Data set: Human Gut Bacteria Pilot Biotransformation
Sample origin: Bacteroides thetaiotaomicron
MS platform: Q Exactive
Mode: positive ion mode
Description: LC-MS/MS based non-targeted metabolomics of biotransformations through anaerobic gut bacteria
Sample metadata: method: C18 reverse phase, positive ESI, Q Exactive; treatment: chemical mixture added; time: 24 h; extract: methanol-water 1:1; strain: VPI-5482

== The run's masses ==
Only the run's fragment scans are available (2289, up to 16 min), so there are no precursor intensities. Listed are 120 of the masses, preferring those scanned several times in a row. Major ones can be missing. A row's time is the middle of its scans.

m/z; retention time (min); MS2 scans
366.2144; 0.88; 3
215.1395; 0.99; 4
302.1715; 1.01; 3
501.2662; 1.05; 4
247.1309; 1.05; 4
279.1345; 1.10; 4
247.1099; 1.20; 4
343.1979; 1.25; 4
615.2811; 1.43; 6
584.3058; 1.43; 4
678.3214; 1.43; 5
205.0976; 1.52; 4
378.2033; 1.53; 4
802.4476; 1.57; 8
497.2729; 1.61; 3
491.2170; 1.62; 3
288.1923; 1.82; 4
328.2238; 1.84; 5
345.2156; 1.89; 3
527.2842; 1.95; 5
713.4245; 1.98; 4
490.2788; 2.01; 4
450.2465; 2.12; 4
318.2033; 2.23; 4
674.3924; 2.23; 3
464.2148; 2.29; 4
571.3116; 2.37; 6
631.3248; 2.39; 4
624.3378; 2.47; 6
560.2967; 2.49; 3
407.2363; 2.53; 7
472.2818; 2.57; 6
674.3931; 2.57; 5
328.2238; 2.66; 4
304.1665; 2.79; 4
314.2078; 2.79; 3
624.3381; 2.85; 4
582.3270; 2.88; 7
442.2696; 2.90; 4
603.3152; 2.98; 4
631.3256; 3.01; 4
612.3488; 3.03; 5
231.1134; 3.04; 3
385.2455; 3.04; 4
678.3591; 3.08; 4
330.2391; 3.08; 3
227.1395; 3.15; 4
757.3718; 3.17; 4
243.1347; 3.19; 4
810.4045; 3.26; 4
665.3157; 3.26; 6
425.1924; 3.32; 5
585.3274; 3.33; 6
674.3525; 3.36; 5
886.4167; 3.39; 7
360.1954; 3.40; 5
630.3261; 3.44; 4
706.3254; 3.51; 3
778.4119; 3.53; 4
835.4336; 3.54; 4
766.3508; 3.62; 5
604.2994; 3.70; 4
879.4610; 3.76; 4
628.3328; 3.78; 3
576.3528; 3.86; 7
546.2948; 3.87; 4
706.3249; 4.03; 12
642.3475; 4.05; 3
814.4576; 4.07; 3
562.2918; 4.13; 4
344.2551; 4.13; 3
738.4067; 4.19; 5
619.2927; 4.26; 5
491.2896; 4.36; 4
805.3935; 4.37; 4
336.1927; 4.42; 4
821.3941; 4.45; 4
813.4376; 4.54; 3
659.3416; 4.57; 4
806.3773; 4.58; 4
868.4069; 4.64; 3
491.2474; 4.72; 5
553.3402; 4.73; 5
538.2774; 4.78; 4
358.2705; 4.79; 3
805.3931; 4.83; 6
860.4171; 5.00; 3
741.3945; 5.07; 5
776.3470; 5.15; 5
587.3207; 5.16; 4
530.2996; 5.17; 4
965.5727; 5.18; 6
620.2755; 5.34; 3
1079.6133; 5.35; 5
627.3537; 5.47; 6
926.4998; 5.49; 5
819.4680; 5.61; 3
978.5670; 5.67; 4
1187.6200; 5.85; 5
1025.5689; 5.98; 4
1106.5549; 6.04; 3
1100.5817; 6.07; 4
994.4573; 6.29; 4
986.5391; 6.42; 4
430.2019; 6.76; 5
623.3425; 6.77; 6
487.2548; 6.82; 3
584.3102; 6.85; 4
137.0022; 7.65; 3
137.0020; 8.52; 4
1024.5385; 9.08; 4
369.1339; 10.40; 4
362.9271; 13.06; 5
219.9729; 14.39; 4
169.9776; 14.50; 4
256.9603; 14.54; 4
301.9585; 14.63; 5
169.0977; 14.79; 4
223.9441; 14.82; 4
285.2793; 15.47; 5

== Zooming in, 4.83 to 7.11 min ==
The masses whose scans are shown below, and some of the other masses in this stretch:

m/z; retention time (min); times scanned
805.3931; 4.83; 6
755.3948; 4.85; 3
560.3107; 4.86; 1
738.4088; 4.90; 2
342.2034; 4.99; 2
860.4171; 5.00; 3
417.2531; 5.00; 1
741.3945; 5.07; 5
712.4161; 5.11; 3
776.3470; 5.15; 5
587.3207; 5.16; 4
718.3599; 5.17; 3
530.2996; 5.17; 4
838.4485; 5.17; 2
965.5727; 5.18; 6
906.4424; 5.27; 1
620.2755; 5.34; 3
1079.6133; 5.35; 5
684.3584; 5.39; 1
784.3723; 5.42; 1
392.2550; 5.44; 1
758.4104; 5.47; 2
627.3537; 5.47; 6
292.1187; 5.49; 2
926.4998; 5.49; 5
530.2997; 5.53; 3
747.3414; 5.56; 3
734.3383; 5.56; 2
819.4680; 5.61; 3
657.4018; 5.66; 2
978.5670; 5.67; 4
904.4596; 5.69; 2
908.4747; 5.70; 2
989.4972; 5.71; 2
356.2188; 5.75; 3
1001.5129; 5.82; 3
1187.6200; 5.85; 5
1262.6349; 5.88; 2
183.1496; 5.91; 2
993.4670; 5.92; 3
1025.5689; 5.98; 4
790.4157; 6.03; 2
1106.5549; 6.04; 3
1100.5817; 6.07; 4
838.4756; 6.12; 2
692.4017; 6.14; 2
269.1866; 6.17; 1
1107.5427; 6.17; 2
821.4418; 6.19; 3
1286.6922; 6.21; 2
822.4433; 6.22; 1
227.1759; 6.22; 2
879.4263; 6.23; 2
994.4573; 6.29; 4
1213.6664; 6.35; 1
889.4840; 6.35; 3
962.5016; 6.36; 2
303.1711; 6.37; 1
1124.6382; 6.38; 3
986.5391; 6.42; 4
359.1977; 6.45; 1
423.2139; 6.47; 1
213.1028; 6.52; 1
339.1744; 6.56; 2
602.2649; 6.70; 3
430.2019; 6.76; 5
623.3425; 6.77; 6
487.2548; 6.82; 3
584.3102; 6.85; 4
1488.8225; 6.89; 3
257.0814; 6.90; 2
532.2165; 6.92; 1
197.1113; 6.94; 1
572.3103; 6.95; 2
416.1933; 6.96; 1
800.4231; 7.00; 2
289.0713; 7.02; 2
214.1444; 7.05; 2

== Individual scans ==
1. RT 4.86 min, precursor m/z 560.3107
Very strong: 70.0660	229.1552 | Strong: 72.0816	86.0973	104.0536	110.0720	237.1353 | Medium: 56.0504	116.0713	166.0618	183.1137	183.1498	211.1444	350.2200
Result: Likely formula C25H45N5O7S ([M+H]+, ion C25H46N5O7S+).
Peak assignments:
- 237.1353 = C11H17N4O2+
- 229.1552 = C11H21N2O3+
- 211.1444 = C11H19N2O2+
- 183.1498 = C10H19N2O+
- 183.1137 = C9H15N2O2+
- 166.0618 = C7H8N3O2+
- 116.0713 = C5H10NO2+
- 110.0720 = C5H8N3+
- 104.0536 = C4H10NS+
- 86.0973 = C5H12N+
- 72.0816 = C4H10N+
- 70.0660 = C4H8N+
- 56.0504 = C3H6N+

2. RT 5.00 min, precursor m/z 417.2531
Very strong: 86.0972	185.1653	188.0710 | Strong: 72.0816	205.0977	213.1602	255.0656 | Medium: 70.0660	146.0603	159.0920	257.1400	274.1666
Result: Tentatively CCC(C)C(N)C(=O)NC(C(=O)NC(Cc1c[nH]c2ccccc12)C(=O)O)C(C)C or a related isomer (C22H32N4O4, [M+H]+). Likely class: Polypeptides.
Peak assignments:
- 257.1400 = C14H17N4O+
- 213.1602 = C11H21N2O2+
- 205.0977 = C11H13N2O2+
- 188.0710 = C11H10NO2+
- 185.1653 = C10H21N2O+
- 159.0920 = C10H11N2+
- 146.0603 = C9H8NO+
- 86.0972 = C5H12N+
- 72.0816 = C4H10N+
- 70.0660 = C4H8N+
Chance of each structure for C22H32N4O4 [M+H]+:
- CCC(C)C(N)C(=O)NC(C(=O)NC(Cc1c[nH]c2ccccc12)C(=O)O)C(C)C: 0.15
- CCC(C)C(NC(=O)C(N)C(C)C)C(=O)NC(Cc1c[nH]c2ccccc12)C(=O)O: 0.08
- CC(C)CC(N)C(=O)NC(C(=O)NC(Cc1c[nH]c2ccccc12)C(=O)O)C(C)C: 0.08
- something else: 0.69

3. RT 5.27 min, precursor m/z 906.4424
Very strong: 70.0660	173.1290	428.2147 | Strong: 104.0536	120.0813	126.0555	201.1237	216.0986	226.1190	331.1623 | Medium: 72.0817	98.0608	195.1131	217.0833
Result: Tentative composition C41H64N9O12S+.
Peak assignments:
- 226.1190 = C10H16N3O3+
- 201.1237 = C9H17N2O3+
- 195.1131 = C10H15N2O2+
- 173.1290 = C8H17N2O2+
- 126.0555 = C6H8NO2+
- 120.0813 = C8H10N+
- 104.0536 = C4H10NS+
- 98.0608 = C5H8NO+
- 72.0817 = C4H10N+
- 70.0660 = C4H8N+

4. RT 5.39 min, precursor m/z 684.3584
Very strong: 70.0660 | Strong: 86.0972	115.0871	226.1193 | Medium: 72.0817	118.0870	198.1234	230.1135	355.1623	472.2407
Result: By mass alone: 115.0871 C5H11N2O+, 86.0972 C5H12N+, 70.0660 C4H8N+. Possible markers: 86.0972 (leucine or isoleucine immonium), 70.0660 (proline immonium).

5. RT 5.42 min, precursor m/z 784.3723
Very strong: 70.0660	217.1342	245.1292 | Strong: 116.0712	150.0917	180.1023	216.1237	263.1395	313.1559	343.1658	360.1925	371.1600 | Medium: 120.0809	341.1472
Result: By mass alone: 150.0917 C9H12NO+, 120.0809 C8H10N+, 116.0712 C5H10NO2+, 70.0660 C4H8N+. Possible markers: 70.0660 (proline immonium).

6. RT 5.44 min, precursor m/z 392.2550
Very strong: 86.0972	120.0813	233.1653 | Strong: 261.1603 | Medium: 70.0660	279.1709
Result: Likely formula C21H33N3O4 ([M+H]+, ion C21H34N3O4+).
Peak assignments:
- 279.1709 = C15H23N2O3+
- 261.1603 = C15H21N2O2+
- 233.1653 = C14H21N2O+
- 120.0813 = C8H10N+
- 86.0972 = C5H12N+
- 70.0660 = C4H8N+
Chance of each structure for C21H33N3O4 [M+H]+:
- Ile-Phe-Ile, CCC(C)C(N)C(=O)NC(Cc1ccccc1)C(=O)NC(C(=O)O)C(C)CC: 0.09
- Leu-Phe-Ile, CCC(C)C(NC(=O)C(Cc1ccccc1)NC(=O)C(N)CC(C)C)C(=O)O: 0.07
- Leu-Phe-Leu, CC(C)CC(N)C(=O)NC(Cc1ccccc1)C(=O)NC(CC(C)C)C(=O)O: 0.05
- Ile-Phe-Leu, CCC(C)C(N)C(=O)NC(Cc1ccccc1)C(=O)NC(CC(C)C)C(=O)O: 0.03
- something else: 0.76

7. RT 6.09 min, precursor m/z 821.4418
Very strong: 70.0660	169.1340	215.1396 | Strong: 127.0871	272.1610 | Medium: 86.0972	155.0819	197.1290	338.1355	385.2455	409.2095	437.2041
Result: Likely formula C38H60N8O12 ([M+H]+, ion C38H61N8O12+).
Peak assignments:
- 338.1355 = C15H20N3O6+
- 272.1610 = C12H22N3O4+
- 215.1396 = C10H19N2O3+
- 197.1290 = C10H17N2O2+
- 169.1340 = C9H17N2O+
- 155.0819 = C7H11N2O2+
- 127.0871 = C6H11N2O+
- 86.0972 = C5H12N+
- 70.0660 = C4H8N+
Chance of each structure for C38H60N8O12 [M+H]+:
- CC(C)CC(NC(=O)C(NC(=O)C1CCCN1C(=O)C(CCC(=O)O)NC(=O)C1CCC(=O)N1)C(C)C)C(=O)NCC(=O)N1CCCC1C(=O)NC(C(=O)O)C(C)C (in silico): 0.19
- something else: 0.81

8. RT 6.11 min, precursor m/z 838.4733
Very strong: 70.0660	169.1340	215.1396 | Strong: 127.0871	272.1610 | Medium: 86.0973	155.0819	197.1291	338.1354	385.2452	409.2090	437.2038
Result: Likely formula C38H60N8O12 ([M+NH4]+, ion C38H64N9O12+).
Peak assignments:
- 338.1354 = C15H20N3O6+
- 272.1610 = C12H22N3O4+
- 215.1396 = C10H19N2O3+
- 197.1291 = C10H17N2O2+
- 169.1340 = C9H17N2O+
- 155.0819 = C7H11N2O2+
- 127.0871 = C6H11N2O+
- 86.0973 = C5H12N+
- 70.0660 = C4H8N+
Chance of each structure for C38H60N8O12 [M+NH4]+:
- CC(C)CC(NC(=O)C(NC(=O)C1CCCN1C(=O)C(CCC(=O)O)NC(=O)C1CCC(=O)N1)C(C)C)C(=O)NCC(=O)N1CCCC1C(=O)NC(C(=O)O)C(C)C (in silico): 0.21
- something else: 0.79

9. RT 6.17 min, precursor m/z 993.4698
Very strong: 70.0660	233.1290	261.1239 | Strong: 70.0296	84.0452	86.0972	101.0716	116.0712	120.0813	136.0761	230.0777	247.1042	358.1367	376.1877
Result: Composition C47H65N10O14+; not identified further.
Peak assignments:
- 376.1877 = C19H26N3O5+
- 261.1239 = C14H17N2O3+
- 247.1042 = C8H15N4O5+
- 233.1290 = C13H17N2O2+
- 230.0777 = C8H12N3O5+
- 136.0761 = C8H10NO+
- 120.0813 = C8H10N+
- 116.0712 = C5H10NO2+
- 101.0716 = C4H9N2O+
- 86.0972 = C5H12N+
- 84.0452 = C4H6NO+
- 70.0660 = C4H8N+
- 70.0296 = C3H4NO+

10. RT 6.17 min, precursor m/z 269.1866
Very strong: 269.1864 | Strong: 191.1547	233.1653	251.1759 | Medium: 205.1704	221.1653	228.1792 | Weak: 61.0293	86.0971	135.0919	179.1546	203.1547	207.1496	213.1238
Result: Likely formula C14H24N2O3 ([M+H]+, ion C14H25N2O3+).
Peak assignments:
- 269.1864 = C14H25N2O3+ (precursor)
- 251.1759 = C14H23N2O2+ (loss of H2O)
- 233.1653 = C14H21N2O+ (loss of 2 H2O)
- 221.1653 = C13H21N2O+ (loss of CH4O2)
- 213.1238 = C10H17N2O3+ (loss of C4H8)
- 207.1496 = C12H19N2O+ (loss of C2H6O2)
- 205.1704 = C13H21N2+ (loss of CH2O2 + H2O)
- 203.1547 = C13H19N2+
- 191.1547 = C12H19N2+ (loss of C2H6O3)
- 179.1546 = C11H19N2+ (loss of C3H6O3)
- 135.0919 = C8H11N2+
- 86.0971 = C5H12N+
- 61.0293 = C2H5O2+

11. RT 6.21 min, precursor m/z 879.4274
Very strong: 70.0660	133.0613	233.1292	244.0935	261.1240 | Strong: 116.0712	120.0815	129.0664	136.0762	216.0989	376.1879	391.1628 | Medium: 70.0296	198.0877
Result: Composition C43H59N8O12+; not identified further.
Peak assignments:
- 261.1240 = C14H17N2O3+
- 244.0935 = C9H14N3O5+
- 233.1292 = C13H17N2O2+
- 216.0989 = C8H14N3O4+
- 198.0877 = C8H12N3O3+
- 136.0762 = C8H10NO+
- 133.0613 = C4H9N2O3+
- 129.0664 = C5H9N2O2+
- 120.0815 = C8H10N+
- 116.0712 = C5H10NO2+
- 70.0660 = C4H8N+
- 70.0296 = C3H4NO+

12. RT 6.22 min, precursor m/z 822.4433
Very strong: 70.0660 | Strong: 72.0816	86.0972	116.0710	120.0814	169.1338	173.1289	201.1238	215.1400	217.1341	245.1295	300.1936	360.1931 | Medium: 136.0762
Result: Likely formula C42H59N7O10 ([M+H]+, ion C42H60N7O10+). This scan alone may not settle the call.
Peak assignments:
- 245.1295 = C14H17N2O2+
- 217.1341 = C13H17N2O+
- 215.1400 = C10H19N2O3+
- 201.1238 = C9H17N2O3+
- 173.1289 = C8H17N2O2+
- 169.1338 = C9H17N2O+
- 136.0762 = C8H10NO+
- 120.0814 = C8H10N+
- 116.0710 = C5H10NO2+
- 86.0972 = C5H12N+
- 72.0816 = C4H10N+
- 70.0660 = C4H8N+

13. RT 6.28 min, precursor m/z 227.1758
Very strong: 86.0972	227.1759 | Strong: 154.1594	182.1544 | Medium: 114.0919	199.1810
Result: Composition C12H23N2O2+; not identified further.
Peak assignments:
- 227.1759 = C12H23N2O2+ (precursor)
- 199.1810 = C11H23N2O+ (loss of CO)
- 182.1544 = C11H20NO+ (loss of CH3NO)
- 154.1594 = C10H20N+ (loss of C2H3NO2)
- 114.0919 = C6H12NO+
- 86.0972 = C5H12N+

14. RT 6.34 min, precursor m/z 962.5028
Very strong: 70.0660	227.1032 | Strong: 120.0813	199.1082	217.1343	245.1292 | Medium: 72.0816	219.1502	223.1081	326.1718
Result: Composition C48H68N9O12+; not identified further.
Peak assignments:
- 326.1718 = C15H24N3O5+
- 245.1292 = C14H17N2O2+
- 227.1032 = C10H15N2O4+
- 223.1081 = C11H15N2O3+
- 219.1502 = C13H19N2O+
- 217.1343 = C13H17N2O+
- 199.1082 = C9H15N2O3+
- 120.0813 = C8H10N+
- 72.0816 = C4H10N+
- 70.0660 = C4H8N+

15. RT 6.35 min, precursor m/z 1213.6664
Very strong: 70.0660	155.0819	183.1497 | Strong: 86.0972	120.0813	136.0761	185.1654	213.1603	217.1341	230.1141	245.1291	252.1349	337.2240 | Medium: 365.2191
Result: Composition C61H89N12O14+; not identified further.
Peak assignments:
- 252.1349 = C12H18N3O3+
- 245.1291 = C14H17N2O2+
- 230.1141 = C9H16N3O4+
- 217.1341 = C13H17N2O+
- 213.1603 = C11H21N2O2+
- 185.1654 = C10H21N2O+
- 183.1497 = C10H19N2O+
- 155.0819 = C7H11N2O2+
- 136.0761 = C8H10NO+
- 120.0813 = C8H10N+
- 86.0972 = C5H12N+
- 70.0660 = C4H8N+

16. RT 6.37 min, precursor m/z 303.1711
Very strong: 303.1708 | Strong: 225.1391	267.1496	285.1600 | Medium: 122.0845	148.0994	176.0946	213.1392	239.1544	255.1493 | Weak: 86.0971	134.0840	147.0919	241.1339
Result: Likely formula C17H22N2O3 ([M+H]+, ion C17H23N2O3+).
Peak assignments:
- 303.1708 = C17H23N2O3+ (precursor)
- 285.1600 = C17H21N2O2+ (loss of H2O)
- 267.1496 = C17H19N2O+ (loss of 2 H2O)
- 255.1493 = C16H19N2O+ (loss of CH4O2)
- 241.1339 = C15H17N2O+ (loss of C2H6O2)
- 239.1544 = C16H19N2+ (loss of CH2O2 + H2O)
- 225.1391 = C15H17N2+ (loss of C2H6O3)
- 213.1392 = C14H17N2+ (loss of C3H6O3)
- 176.0946 = C10H12N2O+•
- 148.0994 = C9H12N2+•
- 147.0919 = C9H11N2+
- 122.0845 = C7H10N2+•
- 86.0971 = C5H12N+

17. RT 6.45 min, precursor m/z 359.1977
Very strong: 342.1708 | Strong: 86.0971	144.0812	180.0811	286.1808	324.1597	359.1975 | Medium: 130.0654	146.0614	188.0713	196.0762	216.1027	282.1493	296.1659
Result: Likely formula C20H26N2O4 ([M+H]+, ion C20H27N2O4+).
Peak assignments:
- 359.1975 = C20H27N2O4+ (precursor)
- 342.1708 = C20H24NO4+ (loss of NH3)
- 324.1597 = C20H22NO3+ (loss of H2O + NH3)
- 296.1659 = C19H22NO2+ (loss of CH5NO2)
- 286.1808 = C18H24NO2+ (loss of C2H3NO2)
- 282.1493 = C18H20NO2+ (loss of C2H7NO2)
- 216.1027 = C13H14NO2+
- 196.0762 = C13H10NO+
- 188.0713 = C11H10NO2+
- 180.0811 = C13H10N+
- 146.0614 = C9H8NO+
- 144.0812 = C10H10N+
- 130.0654 = C9H8N+
- 86.0971 = C5H12N+
Chance of each structure for C20H26N2O4 [M+H]+:
- O=C(O)CCCCCCCC1NC(C(=O)O)Cc2c1[nH]c1ccccc21 (in silico): 0.15
- something else: 0.85

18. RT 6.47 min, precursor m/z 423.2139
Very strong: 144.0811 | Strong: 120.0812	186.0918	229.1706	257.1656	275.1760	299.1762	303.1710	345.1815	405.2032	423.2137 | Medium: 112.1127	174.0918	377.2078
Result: Likely formula C21H30N2O7 ([M+H]+, ion C21H31N2O7+).
Peak assignments:
- 423.2137 = C21H31N2O7+ (precursor)
- 405.2032 = C21H29N2O6+ (loss of H2O)
- 377.2078 = C20H29N2O5+ (loss of CH2O2)
- 345.1815 = C19H25N2O4+ (loss of C2H6O3)
- 303.1710 = C17H23N2O3+
- 299.1762 = C18H23N2O2+
- 275.1760 = C16H23N2O2+
- 257.1656 = C16H21N2O+
- 229.1706 = C15H21N2+
- 186.0918 = C12H12NO+
- 174.0918 = C11H12NO+
- 144.0811 = C10H10N+
- 120.0812 = C8H10N+
- 112.1127 = C7H14N+

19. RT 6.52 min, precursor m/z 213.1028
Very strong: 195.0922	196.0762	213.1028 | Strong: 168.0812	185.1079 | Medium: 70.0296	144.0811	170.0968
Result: Likely formula C13H12N2O ([M+H]+, ion C13H13N2O+).
Peak assignments:
- 213.1028 = C13H13N2O+ (precursor)
- 196.0762 = C13H10NO+ (loss of NH3)
- 195.0922 = C13H11N2+ (loss of H2O)
- 185.1079 = C12H13N2+ (loss of CO)
- 170.0968 = C12H12N+ (loss of HNCO)
- 168.0812 = C12H10N+ (loss of CH3NO)
- 144.0811 = C10H10N+ (loss of C3H3NO)
- 70.0296 = C3H4NO+
Chance of each structure for C13H12N2O [M+H]+:
- 2-(1H-indol-3-yl)-2,3-dihydro-1H-pyridin-4-one, O=C1C=CNC(c2c[nH]c3ccccc23)C1: 0.06
- 1-(4,9-dihydro-3H-pyrido[3,4-b]indol-1-yl)ethanone, CC(=O)C1=NCCc2c1[nH]c1ccccc21: 0.04
- something else: 0.90

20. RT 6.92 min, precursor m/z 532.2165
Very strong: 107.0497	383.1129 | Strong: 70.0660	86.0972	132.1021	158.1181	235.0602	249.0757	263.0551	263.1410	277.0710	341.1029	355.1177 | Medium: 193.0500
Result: Tentative formulas, best first: C22H34N3O12+, score 0.14. By mass alone: 158.1181 C8H16NO2+, 132.1021 C6H14NO2+, 107.0497 C7H7O+, 86.0972 C5H12N+, 70.0660 C4H8N+. Possible markers: 86.0972 (leucine or isoleucine immonium), 70.0660 (proline immonium).

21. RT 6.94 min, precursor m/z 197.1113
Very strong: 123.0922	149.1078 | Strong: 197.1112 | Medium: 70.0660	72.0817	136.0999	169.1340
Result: Tentative composition C10H17N2S+.
Peak assignments:
- 197.1112 = C10H17N2S+ (precursor)
- 149.1078 = C9H13N2+ (loss of CH4S)
- 123.0922 = C7H11N2+ (loss of C3H6S)
- 72.0817 = C4H10N+
- 70.0660 = C4H8N+

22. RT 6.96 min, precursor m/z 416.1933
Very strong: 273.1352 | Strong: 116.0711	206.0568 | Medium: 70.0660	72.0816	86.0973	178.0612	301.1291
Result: Likely formula C20H25N5O5 ([M+H]+, ion C20H26N5O5+). Likely class: Carboxylic acids and derivatives.
Peak assignments:
- 273.1352 = C14H17N4O2+
- 206.0568 = C9H8N3O3+
- 178.0612 = C8H8N3O2+
- 116.0711 = C5H10NO2+
- 86.0973 = C5H12N+
- 72.0816 = C4H10N+
- 70.0660 = C4H8N+

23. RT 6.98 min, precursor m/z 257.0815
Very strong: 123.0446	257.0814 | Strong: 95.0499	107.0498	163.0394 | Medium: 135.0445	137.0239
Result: Dihydrodaidzein, C15H12O4, [M+H]+, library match (level 2). SMILES O=C1c2ccc(O)cc2OCC1c1ccc(O)cc1.
Peak assignments:
- 257.0814 = C15H13O4+ (precursor)
- 163.0394 = C9H7O3+ (loss of C6H6O)
- 137.0239 = C7H5O3+
- 135.0445 = C8H7O2+
- 123.0446 = C7H7O2+
- 107.0498 = C7H7O+
- 95.0499 = C6H7O+

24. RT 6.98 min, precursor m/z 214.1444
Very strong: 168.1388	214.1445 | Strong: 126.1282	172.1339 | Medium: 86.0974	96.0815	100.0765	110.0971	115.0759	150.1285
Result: Likely formula C11H19NO3 ([M+H]+, ion C11H20NO3+).
Peak assignments:
- 214.1445 = C11H20NO3+ (precursor)
- 172.1339 = C9H18NO2+ (loss of C2H2O)
- 168.1388 = C10H18NO+ (loss of CH2O2)
- 150.1285 = C10H16N+ (loss of CH2O2 + H2O)
- 126.1282 = C8H16N+ (loss of C3H4O3)
- 115.0759 = C6H11O2+ (loss of C5H9NO)
- 110.0971 = C7H12N+
- 100.0765 = C5H10NO+
- 96.0815 = C6H10N+
- 86.0974 = C5H12N+
Chance of each structure for C11H19NO3 [M+H]+:
- 4-methyl-2-[[(Z)-4-oxopent-2-en-2-yl]amino]pentanoic acid, CC(=O)C=C(C)NC(CC(C)C)C(=O)O: 0.30
- CCC(C)C(NC(C)=CC(C)=O)C(=O)O (in silico): 0.03
- something else: 0.67

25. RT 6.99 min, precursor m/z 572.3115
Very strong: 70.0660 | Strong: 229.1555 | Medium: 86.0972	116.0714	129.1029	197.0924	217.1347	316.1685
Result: Likely formula C29H41N5O7 ([M+H]+, ion C29H42N5O7+).
Peak assignments:
- 229.1555 = C11H21N2O3+
- 217.1347 = C13H17N2O+
- 197.0924 = C9H13N2O3+
- 129.1029 = C6H13N2O+
- 116.0714 = C5H10NO2+
- 86.0972 = C5H12N+
- 70.0660 = C4H8N+

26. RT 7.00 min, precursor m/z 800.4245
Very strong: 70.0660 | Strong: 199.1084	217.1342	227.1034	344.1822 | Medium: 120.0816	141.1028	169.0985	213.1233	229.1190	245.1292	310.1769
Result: Composition C39H58N7O11+; not identified further.
Peak assignments:
- 344.1822 = C15H26N3O6+
- 310.1769 = C15H24N3O4+
- 245.1292 = C14H17N2O2+
- 229.1190 = C10H17N2O4+
- 227.1034 = C10H15N2O4+
- 217.1342 = C13H17N2O+
- 213.1233 = C10H17N2O3+
- 199.1084 = C9H15N2O3+
- 169.0985 = C8H13N2O2+
- 141.1028 = C7H13N2O+
- 120.0816 = C8H10N+
- 70.0660 = C4H8N+

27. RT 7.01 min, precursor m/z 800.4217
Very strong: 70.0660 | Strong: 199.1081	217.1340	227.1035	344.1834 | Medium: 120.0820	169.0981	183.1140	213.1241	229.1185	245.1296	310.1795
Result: Composition C39H58N7O11+; not identified further.
Peak assignments:
- 310.1795 = C16H20N7+
- 245.1296 = C14H17N2O2+
- 229.1185 = C10H17N2O4+
- 227.1035 = C10H15N2O4+
- 217.1340 = C13H17N2O+
- 213.1241 = C10H17N2O3+
- 199.1081 = C9H15N2O3+
- 183.1140 = C9H15N2O2+
- 169.0981 = C8H13N2O2+
- 120.0820 = C8H10N+
- 70.0660 = C4H8N+

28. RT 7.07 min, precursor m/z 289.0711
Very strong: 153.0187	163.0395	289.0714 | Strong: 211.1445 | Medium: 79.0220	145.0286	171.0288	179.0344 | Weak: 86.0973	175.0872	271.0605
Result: Neutral formula C15H12O6 ([M+H]+); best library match Eriodictyol, SMILES Oc1ccc(C2CC(=O)c3c(O)cc(O)cc3O2)cc1O. The spectrum does not separate it from O=C1c2cc(O)cc(O)c2OCC1c1ccc(O)c(O)c1.
Peak assignments:
- 289.0714 = C15H13O6+ (precursor)
- 271.0605 = C15H11O5+ (loss of H2O)
- 179.0344 = C9H7O4+
- 171.0288 = C7H7O5+
- 163.0395 = C9H7O3+
- 153.0187 = C7H5O4+
- 145.0286 = C9H5O2+

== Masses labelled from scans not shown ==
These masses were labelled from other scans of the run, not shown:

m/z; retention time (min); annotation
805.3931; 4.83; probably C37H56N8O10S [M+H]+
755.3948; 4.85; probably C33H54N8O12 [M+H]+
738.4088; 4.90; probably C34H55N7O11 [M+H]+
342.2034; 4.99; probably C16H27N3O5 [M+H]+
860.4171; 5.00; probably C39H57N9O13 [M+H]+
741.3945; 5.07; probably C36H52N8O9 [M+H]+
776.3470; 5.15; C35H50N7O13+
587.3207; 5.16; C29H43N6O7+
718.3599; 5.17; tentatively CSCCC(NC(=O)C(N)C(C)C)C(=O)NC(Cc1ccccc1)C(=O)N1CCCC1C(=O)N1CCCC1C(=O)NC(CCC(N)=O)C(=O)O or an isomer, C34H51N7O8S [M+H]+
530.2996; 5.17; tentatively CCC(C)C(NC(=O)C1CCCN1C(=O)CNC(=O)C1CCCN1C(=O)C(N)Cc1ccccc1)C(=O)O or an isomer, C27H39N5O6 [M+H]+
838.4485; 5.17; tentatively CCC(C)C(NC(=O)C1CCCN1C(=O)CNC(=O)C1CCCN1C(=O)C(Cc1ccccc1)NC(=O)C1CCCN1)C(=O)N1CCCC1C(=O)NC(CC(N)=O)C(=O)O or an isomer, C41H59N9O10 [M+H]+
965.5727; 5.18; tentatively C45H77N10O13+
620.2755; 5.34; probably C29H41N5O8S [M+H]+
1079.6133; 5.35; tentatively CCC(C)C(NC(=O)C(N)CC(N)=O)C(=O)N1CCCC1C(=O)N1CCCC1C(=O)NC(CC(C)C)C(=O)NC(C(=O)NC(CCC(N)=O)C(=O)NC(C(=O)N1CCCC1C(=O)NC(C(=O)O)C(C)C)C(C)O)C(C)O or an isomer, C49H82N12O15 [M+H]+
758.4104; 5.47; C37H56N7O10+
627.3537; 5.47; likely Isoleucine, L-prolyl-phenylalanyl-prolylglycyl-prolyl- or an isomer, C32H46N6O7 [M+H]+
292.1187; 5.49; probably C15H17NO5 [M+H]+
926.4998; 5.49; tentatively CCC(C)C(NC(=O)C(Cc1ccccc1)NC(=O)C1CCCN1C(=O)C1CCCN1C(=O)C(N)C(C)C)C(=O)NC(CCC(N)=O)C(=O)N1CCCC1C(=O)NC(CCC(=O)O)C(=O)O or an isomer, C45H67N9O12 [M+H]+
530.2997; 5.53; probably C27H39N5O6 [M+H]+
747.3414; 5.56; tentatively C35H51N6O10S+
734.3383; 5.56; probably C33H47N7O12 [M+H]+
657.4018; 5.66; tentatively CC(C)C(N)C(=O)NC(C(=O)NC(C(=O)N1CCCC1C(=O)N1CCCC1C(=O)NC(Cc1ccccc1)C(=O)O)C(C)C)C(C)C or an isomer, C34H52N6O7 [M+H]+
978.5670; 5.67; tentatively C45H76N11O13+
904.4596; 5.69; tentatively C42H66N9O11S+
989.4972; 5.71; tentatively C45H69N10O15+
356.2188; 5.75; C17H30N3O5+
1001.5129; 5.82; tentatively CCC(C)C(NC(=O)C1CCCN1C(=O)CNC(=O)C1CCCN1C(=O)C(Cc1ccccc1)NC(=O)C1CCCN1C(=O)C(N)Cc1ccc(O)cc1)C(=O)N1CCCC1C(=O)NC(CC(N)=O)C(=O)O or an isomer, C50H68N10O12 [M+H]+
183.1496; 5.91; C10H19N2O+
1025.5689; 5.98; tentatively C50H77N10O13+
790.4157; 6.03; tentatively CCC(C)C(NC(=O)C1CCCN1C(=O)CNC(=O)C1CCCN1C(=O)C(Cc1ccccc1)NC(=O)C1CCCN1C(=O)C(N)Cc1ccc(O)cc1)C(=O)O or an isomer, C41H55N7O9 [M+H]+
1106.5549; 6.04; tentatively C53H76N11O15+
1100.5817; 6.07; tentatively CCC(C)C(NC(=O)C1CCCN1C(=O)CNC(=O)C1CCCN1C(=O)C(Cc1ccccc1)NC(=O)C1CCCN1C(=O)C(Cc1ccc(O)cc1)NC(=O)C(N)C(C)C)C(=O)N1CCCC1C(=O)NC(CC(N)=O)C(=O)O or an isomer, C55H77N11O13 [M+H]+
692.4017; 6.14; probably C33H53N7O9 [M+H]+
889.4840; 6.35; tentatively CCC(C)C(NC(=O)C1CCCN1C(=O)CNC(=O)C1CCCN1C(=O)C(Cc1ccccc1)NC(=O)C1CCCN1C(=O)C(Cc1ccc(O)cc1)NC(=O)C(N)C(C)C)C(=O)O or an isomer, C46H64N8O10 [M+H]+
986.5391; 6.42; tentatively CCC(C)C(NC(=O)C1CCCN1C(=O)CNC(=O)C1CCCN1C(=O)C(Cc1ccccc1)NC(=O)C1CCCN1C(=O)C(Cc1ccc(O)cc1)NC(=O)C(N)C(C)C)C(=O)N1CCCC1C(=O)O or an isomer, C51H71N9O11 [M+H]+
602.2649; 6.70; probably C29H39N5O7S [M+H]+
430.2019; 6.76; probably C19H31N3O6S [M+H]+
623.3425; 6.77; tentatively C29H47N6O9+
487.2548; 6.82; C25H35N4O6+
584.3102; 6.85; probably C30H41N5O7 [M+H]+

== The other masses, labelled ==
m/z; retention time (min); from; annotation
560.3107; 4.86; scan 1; probably C25H45N5O7S [M+H]+
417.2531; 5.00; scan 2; tentatively CCC(C)C(N)C(=O)NC(C(=O)NC(Cc1c[nH]c2ccccc12)C(=O)O)C(C)C or an isomer, C22H32N4O4 [M+H]+
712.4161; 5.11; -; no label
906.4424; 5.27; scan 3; tentatively C41H64N9O12S+
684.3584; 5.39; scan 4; no label
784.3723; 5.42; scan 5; no label
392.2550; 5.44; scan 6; probably C21H33N3O4 [M+H]+
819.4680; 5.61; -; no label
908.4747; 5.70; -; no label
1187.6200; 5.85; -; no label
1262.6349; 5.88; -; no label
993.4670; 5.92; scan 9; C47H65N10O14+
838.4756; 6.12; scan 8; probably C38H60N8O12 [M+NH4]+
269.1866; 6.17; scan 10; probably C14H24N2O3 [M+H]+
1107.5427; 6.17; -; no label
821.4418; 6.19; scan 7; probably C38H60N8O12 [M+H]+
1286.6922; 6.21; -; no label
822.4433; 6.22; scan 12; probably C42H59N7O10 [M+H]+
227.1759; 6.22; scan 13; C12H23N2O2+
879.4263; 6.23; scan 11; C43H59N8O12+
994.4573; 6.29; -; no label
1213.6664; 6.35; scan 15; C61H89N12O14+
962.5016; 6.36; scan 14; C48H68N9O12+
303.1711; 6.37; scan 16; probably C17H22N2O3 [M+H]+
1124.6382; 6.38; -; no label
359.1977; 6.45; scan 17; probably C20H26N2O4 [M+H]+
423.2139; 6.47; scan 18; probably C21H30N2O7 [M+H]+
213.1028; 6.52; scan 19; probably C13H12N2O [M+H]+
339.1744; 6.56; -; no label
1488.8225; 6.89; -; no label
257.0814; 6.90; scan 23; putatively Dihydrodaidzein, C15H12O4 [M+H]+
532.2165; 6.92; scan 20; no label
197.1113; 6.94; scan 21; tentatively C10H17N2S+
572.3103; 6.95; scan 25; probably C29H41N5O7 [M+H]+
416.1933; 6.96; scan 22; probably C20H25N5O5 [M+H]+
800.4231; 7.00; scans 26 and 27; C39H58N7O11+
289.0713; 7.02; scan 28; putatively Eriodictyol or an isomer, C15H12O6 [M+H]+
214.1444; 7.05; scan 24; probably C11H19NO3 [M+H]+